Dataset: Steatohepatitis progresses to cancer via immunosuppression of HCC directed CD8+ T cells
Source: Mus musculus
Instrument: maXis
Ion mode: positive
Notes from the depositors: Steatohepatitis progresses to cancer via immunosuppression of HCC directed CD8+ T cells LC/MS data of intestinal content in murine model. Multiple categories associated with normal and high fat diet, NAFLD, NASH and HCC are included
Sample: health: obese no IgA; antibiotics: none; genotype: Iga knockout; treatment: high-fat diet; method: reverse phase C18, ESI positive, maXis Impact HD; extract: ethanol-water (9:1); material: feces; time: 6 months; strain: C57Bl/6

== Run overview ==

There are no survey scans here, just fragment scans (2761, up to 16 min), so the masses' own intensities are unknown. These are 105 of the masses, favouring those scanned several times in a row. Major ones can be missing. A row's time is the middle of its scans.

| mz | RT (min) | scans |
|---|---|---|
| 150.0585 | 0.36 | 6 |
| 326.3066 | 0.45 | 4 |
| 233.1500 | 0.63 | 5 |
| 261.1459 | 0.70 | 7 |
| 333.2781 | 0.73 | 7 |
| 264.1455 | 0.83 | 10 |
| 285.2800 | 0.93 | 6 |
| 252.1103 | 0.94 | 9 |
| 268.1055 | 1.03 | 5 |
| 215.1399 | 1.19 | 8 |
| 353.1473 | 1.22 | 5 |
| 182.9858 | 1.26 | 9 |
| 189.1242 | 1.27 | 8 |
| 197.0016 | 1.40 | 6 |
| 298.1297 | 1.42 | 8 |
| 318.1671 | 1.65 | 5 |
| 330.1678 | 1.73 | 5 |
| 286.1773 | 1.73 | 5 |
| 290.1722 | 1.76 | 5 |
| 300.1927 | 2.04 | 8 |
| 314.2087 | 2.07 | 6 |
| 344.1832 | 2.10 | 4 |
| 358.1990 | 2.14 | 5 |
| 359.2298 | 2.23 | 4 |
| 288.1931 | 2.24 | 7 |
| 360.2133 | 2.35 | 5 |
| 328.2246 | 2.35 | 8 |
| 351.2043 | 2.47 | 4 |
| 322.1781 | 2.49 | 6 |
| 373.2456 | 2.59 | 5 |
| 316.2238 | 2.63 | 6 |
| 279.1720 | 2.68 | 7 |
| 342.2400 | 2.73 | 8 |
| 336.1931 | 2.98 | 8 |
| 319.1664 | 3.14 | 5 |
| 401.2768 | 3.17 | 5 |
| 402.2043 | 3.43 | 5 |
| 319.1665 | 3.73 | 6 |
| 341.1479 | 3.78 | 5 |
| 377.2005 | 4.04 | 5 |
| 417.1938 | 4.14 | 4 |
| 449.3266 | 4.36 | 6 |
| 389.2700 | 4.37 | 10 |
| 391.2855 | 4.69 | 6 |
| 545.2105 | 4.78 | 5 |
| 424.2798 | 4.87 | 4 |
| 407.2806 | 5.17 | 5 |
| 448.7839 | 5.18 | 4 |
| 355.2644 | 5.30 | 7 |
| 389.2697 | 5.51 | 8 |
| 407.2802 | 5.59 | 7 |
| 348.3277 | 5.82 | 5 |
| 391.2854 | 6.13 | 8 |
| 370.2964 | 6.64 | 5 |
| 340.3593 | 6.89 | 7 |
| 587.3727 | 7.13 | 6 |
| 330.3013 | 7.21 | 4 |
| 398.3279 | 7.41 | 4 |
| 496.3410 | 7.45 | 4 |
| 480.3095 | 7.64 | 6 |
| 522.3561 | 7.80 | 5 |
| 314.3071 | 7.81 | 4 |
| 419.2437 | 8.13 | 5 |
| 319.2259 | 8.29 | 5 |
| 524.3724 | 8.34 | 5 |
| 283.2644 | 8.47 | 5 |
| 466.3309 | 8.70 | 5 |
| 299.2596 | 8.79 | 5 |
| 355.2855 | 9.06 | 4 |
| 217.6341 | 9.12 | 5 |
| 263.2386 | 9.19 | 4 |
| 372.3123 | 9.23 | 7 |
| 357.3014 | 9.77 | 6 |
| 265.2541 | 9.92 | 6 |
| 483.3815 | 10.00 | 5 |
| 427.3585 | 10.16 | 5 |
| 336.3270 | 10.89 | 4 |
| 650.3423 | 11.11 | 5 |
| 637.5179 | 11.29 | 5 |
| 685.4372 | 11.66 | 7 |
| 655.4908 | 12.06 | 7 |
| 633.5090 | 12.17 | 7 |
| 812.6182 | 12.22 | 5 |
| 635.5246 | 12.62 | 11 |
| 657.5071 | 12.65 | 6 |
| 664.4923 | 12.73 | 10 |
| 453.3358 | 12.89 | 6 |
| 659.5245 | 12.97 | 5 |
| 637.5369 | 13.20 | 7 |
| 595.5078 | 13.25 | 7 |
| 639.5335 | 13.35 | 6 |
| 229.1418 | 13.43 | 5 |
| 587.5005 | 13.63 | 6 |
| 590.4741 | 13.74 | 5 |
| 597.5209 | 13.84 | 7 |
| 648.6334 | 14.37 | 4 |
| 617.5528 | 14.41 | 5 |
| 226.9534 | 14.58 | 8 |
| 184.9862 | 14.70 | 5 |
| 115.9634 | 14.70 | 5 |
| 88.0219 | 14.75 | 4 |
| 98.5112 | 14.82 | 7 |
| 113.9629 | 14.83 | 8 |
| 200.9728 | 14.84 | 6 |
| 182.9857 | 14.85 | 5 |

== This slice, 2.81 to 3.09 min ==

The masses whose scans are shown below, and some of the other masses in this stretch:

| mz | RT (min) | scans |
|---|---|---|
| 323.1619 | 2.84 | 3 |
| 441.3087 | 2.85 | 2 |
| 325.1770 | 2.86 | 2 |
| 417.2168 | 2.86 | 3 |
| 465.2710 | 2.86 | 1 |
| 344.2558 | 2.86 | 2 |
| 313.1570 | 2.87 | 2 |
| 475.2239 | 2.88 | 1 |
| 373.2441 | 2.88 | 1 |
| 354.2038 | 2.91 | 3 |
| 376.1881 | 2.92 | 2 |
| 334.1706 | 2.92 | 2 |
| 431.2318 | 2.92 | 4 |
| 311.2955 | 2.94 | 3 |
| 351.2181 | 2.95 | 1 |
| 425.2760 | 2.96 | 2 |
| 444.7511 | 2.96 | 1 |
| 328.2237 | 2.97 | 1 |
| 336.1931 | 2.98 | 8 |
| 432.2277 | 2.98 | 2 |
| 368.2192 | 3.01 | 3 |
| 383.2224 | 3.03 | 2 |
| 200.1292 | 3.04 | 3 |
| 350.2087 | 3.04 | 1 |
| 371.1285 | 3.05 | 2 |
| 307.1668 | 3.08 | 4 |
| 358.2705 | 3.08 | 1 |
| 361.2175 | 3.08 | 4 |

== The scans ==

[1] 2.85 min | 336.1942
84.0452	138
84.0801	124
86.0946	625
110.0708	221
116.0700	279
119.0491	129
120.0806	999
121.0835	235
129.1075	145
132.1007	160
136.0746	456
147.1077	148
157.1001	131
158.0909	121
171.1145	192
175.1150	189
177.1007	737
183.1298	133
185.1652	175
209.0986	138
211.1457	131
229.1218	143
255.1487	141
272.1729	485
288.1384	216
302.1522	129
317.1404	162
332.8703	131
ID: Composition C17H26N3O4+; not identified further. This scan alone may not settle the call.

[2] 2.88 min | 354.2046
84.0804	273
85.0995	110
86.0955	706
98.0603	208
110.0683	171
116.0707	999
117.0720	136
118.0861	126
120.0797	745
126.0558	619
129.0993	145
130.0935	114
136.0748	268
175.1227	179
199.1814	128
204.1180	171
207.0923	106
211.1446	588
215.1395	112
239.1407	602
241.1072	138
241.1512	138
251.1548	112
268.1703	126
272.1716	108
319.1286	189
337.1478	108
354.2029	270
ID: Ion formula probably C17H28N3O5+. This scan alone may not settle the call. Estimated probability 0.74.
Peaks:
354.2029: C17H28N3O5+ precursor
241.1072: C12H17O5+
239.1407: C12H19N2O3+
215.1395: C10H19N2O3+
211.1446: C11H19N2O2+
207.0923: C14H11N2+
199.1814: C11H23N2O+
175.1227: C11H15N2+
136.0748: C8H10NO+
126.0558: C6H8NO2+
120.0797: C8H10N+
118.0861: C5H12NO2+
116.0707: C5H10NO2+
98.0603: C5H8NO+
86.0955: C5H12N+
84.0804: C5H10N+

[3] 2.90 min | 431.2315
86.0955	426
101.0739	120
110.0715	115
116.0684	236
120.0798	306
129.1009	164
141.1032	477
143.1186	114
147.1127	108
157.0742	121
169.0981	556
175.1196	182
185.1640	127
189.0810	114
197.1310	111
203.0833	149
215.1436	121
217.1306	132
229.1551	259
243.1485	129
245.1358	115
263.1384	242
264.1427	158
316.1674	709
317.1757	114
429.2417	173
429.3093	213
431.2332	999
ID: Tentative formulas, best first: C19H33N6NaO2P+, score 0.11. Small ions: 147.1127 C6H15N2O2+, 143.1186 C7H15N2O+, 141.1032 C7H13N2O+, 86.0955 C5H12N+. Possible markers: 86.0955 (leucine or isoleucine immonium).

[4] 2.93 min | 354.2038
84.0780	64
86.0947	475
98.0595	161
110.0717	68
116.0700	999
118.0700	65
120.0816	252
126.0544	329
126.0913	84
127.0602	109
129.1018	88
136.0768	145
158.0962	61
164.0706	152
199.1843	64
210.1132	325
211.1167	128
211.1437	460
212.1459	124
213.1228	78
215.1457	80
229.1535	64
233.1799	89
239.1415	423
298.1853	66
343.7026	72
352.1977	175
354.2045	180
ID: Ion formula probably C17H28N3O5+. This ion alone may not settle the call. Estimated probability 0.62.
Peaks:
354.2045: C17H28N3O5+ precursor
239.1415: C15H17N3+•
229.1535: C11H21N2O3+
213.1228: C10H17N2O3+
211.1437: C11H19N2O2+
210.1132: C11H16NO3+
164.0706: C9H10NO2+
158.0962: C11H12N+
136.0768: C8H10NO+
129.1018: C6H13N2O+
126.0913: C7H12NO+
126.0544: C6H8NO2+
120.0816: C8H10N+
116.0700: C5H10NO2+
110.0717: C5H8N3+
98.0595: C5H8NO+

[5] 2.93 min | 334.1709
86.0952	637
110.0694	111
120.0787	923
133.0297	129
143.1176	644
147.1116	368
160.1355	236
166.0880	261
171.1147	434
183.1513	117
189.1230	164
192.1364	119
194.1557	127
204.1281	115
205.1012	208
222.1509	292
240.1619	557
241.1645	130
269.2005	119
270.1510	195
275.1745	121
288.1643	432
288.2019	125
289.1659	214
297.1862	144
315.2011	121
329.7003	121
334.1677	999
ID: Ion formula probably C15H28NO5S+. This scan alone may not settle the call.

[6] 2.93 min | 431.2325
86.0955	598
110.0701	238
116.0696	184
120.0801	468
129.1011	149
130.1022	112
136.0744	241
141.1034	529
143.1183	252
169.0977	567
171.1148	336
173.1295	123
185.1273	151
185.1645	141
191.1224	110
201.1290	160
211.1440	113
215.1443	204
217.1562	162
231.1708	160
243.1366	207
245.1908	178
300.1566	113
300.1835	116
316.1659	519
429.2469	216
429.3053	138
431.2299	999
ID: Ion C22H31N4O5+, likely [M+H]+ of C22H30N4O5; structure open. This scan alone may not settle the call. Estimated probability 0.72.
Peaks:
431.2299: C22H31N4O5+ precursor
316.1659: C17H22N3O3+
300.1835: C18H24N2O2+•
300.1566: C13H22N3O5+
245.1908: C17H25O+
231.1708: C11H23N2O3+
217.1562: C13H19N3+•
215.1443: C15H19O+
211.1440: C11H19N2O2+
185.1645: C10H21N2O+
185.1273: C9H17N2O2+
173.1295: C8H17N2O2+
169.0977: C8H13N2O2+
143.1183: C7H15N2O+
136.0744: C6H8N4+•
120.0801: C8H10N+
86.0955: C5H12N+

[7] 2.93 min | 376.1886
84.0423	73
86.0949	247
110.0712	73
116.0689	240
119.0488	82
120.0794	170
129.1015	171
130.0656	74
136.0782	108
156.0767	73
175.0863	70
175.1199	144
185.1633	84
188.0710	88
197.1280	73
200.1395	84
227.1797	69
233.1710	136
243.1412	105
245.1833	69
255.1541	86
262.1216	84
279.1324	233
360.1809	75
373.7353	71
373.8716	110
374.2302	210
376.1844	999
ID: Ion formula probably C19H26N3O5+. This scan alone may not settle the call.

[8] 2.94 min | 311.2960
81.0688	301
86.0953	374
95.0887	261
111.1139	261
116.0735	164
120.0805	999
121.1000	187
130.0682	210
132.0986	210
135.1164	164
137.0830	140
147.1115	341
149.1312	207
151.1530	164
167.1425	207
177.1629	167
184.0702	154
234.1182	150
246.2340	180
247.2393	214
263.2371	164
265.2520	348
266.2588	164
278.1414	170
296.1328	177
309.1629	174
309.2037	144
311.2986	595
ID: Losses from the precursor: C2H6O to 265.2520.

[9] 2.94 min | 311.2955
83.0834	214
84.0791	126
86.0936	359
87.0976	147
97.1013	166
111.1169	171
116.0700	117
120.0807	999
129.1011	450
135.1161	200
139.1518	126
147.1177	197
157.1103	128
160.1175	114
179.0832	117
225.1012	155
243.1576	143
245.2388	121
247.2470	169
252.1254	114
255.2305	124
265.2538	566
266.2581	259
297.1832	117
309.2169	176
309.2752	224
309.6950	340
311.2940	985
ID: Losses from the precursor: C2H6O to 265.2538. Small ions: 111.1169 C8H15+, 97.1013 C7H13+.

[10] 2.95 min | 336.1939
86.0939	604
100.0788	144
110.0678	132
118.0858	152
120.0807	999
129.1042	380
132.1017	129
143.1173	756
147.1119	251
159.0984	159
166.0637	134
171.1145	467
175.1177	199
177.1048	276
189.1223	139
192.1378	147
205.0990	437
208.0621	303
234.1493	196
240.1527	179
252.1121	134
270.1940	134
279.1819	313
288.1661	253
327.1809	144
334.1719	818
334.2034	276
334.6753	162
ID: Ion formula probably C17H26N3O4+.

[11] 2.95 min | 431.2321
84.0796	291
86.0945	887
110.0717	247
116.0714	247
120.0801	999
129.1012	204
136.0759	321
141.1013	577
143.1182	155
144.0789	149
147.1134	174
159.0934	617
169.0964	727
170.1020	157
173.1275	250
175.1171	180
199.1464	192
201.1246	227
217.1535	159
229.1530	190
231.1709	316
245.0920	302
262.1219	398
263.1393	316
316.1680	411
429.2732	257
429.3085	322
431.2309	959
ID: Ion formula probably C22H31N4O5+. This scan alone may not settle the call. Estimated probability 0.75.
Peaks:
431.2309: C22H31N4O5+ precursor
263.1393: C14H19N2O3+
245.0920: C13H13N2O3+
231.1709: C11H23N2O3+
217.1535: C10H21N2O3+
201.1246: C9H17N2O3+
173.1275: C8H17N2O2+
169.0964: C8H13N2O2+
147.1134: C6H15N2O2+
143.1182: C7H15N2O+
141.1013: C7H13N2O+
136.0759: C8H10NO+
129.1012: C6H13N2O+
120.0801: C8H10N+
116.0714: C5H10NO2+
110.0717: C5H8N3+

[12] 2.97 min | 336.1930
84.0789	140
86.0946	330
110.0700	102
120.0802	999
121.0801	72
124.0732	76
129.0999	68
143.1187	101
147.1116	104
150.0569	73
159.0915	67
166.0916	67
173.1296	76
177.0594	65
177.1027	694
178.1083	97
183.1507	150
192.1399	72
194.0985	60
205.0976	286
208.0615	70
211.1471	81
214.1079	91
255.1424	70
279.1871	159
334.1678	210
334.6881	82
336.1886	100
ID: Ion C17H26N3O4+, likely [M+H]+ of C17H25N3O4; structure open. This scan alone may not settle the call. Estimated probability 0.73.
Peaks:
336.1886: C17H26N3O4+ precursor
214.1079: C10H16NO4+
211.1471: C16H19+
208.0615: C10H10NO4+
205.0976: C11H13N2O2+
177.1027: C10H13N2O+
173.1296: C8H17N2O2+
159.0915: C10H11N2+
143.1187: C7H15N2O+
120.0802: C8H10N+
Candidates for C17H25N3O4 [M+H]+, with the chance of each:
Phe-Ala-Val, CC(NC(=O)C(N)Cc1ccccc1)C(=O)NC(C(=O)O)C(C)C (0.13)
Phe-Gly-Leu, CC(C)CC(NC(=O)CNC(=O)C(N)Cc1ccccc1)C(=O)O (0.10)
Leu-Gly-Phe, CC(C)CC(N)C(=O)NCC(=O)NC(Cc1ccccc1)C(=O)O (0.07)
Gly-Phe-Ile, CCC(C)C(NC(=O)C(Cc1ccccc1)NC(=O)CN)C(=O)O (0.07)
Phe-Gly-Ile, CCC(C)C(NC(=O)CNC(=O)C(N)Cc1ccccc1)C(=O)O (0.06)
something else (0.57)

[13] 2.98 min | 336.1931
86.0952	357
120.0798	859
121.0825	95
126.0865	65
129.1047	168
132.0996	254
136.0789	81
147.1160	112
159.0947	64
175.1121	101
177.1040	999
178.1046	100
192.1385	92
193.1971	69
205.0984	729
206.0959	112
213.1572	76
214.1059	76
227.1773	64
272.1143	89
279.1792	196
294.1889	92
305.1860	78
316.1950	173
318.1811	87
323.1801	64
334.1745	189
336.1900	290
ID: Composition C17H26N3O4+; not identified further. This scan alone may not settle the call.

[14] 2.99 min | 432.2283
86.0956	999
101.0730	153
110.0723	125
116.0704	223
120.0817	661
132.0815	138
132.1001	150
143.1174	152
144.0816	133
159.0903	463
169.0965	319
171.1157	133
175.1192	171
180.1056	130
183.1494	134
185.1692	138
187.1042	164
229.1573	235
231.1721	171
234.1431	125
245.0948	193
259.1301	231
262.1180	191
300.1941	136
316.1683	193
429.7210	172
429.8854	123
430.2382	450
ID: Ion formula probably C21H30N5O5+. This scan alone may not settle the call. Estimated probability 0.73.
Peaks:
262.1180: C13H16N3O3+
259.1301: C11H19N2O5+
245.0948: C18H13O+
231.1721: C14H21N3+•
183.1494: C10H19N2O+
175.1192: C6H15N4O2+
171.1157: C13H15+
169.0965: C8H13N2O2+
144.0816: C10H10N+
143.1174: C7H15N2O+
132.0815: C9H10N+
120.0817: C8H10N+
116.0704: C5H10NO2+
86.0956: C5H12N+

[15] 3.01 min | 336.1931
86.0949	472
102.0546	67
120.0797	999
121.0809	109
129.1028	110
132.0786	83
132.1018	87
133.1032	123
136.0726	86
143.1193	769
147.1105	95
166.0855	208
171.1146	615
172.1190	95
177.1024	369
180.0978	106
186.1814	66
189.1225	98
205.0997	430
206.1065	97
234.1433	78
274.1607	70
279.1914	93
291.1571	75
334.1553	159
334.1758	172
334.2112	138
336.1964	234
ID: Composition C17H26N3O4+; not identified further. This scan alone may not settle the call.

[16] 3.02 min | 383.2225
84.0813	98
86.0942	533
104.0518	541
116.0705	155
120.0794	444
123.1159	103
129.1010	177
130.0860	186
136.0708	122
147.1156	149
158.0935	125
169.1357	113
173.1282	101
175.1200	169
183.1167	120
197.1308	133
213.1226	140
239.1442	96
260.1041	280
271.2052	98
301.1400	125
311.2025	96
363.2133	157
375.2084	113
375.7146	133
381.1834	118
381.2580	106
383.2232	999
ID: Small ions: 116.0705 C5H10NO2+, 84.0813 C5H10N+. Possible markers: 84.0813 (lysine or pipecolate immonium).

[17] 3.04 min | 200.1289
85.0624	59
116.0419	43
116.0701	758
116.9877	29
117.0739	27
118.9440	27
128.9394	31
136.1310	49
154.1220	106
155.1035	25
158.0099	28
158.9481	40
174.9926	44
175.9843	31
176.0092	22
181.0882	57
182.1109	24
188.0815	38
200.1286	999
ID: Ion C10H18NO3+, likely [M+H]+ of C10H17NO3; structure open. This scan alone may not settle the call. Estimated probability 0.85.
Peaks:
200.1286: C10H18NO3+ precursor
154.1220: C9H16NO+
116.0701: C5H10NO2+

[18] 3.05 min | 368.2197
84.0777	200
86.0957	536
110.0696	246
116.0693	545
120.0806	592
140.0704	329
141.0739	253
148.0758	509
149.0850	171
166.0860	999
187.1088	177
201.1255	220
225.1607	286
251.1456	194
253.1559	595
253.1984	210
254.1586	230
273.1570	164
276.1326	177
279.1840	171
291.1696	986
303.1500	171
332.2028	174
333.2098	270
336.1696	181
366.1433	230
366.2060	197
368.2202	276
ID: Ion formula probably C18H30N3O5+. This scan alone may not settle the call. Estimated probability 0.80.
Peaks:
368.2202: C18H30N3O5+ precursor
336.1696: C17H24N2O5+•
291.1696: C16H23N2O3+
279.1840: C16H25NO3+•
253.1559: C13H21N2O3+
225.1607: C12H21N2O2+
201.1255: C12H15N3+•
187.1088: C8H15N2O3+
166.0860: C9H12NO2+
148.0758: C9H10NO+
140.0704: C7H10NO2+
120.0806: C8H10N+
86.0957: C5H12N+

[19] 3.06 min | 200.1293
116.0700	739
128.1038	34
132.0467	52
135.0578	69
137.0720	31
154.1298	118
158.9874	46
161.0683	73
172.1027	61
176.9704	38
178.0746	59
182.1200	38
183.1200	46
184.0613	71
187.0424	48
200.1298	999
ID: Tentative formulas, best first: C10H18NO3+, score 0.23. Small ions: 116.0700 C5H10NO2+.

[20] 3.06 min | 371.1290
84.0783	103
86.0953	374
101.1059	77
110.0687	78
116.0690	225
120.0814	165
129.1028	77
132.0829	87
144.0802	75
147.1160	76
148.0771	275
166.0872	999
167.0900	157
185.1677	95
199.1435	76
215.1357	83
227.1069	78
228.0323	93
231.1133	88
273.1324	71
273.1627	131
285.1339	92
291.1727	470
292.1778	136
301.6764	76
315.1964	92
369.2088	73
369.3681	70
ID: Losses from the precursor: SO3 to 291.1727. Small ions: 166.0872 C9H12NO2+, 144.0802 C10H10N+, 129.1028 C6H13N2O+, 120.0814 C8H10N+. Possible markers: 120.0814 (phenylalanine immonium).

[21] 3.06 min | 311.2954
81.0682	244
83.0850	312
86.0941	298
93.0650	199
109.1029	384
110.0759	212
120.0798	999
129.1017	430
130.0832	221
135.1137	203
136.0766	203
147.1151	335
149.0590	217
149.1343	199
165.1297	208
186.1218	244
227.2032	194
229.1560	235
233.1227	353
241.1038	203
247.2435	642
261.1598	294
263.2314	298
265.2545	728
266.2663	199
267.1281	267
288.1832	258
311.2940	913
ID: Small ions: 83.0850 C6H11+.

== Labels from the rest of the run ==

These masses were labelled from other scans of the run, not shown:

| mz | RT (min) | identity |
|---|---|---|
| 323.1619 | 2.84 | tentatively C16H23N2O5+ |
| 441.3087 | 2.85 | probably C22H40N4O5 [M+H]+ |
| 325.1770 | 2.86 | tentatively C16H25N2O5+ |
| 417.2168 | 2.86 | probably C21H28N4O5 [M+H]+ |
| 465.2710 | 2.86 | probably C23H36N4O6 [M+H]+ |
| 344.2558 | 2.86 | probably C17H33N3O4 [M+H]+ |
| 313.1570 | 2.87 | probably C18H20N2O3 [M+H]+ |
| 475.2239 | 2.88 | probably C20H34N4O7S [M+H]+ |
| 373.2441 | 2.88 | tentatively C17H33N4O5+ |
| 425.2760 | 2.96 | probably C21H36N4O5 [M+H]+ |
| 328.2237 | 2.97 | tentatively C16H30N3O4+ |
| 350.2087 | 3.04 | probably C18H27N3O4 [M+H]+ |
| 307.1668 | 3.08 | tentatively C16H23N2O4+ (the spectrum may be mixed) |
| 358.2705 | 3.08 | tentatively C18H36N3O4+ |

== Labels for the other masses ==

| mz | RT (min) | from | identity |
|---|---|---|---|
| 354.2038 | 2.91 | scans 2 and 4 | tentatively C17H28N3O5+ |
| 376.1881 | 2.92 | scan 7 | tentatively C19H26N3O5+ |
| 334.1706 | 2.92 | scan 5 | tentatively C15H28NO5S+ |
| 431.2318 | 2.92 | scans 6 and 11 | probably C22H30N4O5 [M+H]+ |
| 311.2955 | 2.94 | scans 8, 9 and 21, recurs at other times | no label (perhaps background, or a peak's tail) |
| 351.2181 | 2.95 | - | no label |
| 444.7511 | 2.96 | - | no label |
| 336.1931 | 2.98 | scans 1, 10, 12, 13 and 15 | probably C17H25N3O4 [M+H]+ |
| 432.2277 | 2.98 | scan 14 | tentatively C21H30N5O5+ |
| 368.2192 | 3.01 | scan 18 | tentatively C18H30N3O5+ |
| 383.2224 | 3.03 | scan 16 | no label |
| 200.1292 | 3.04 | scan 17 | probably C10H17NO3 [M+H]+ |
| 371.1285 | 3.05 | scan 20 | no label |
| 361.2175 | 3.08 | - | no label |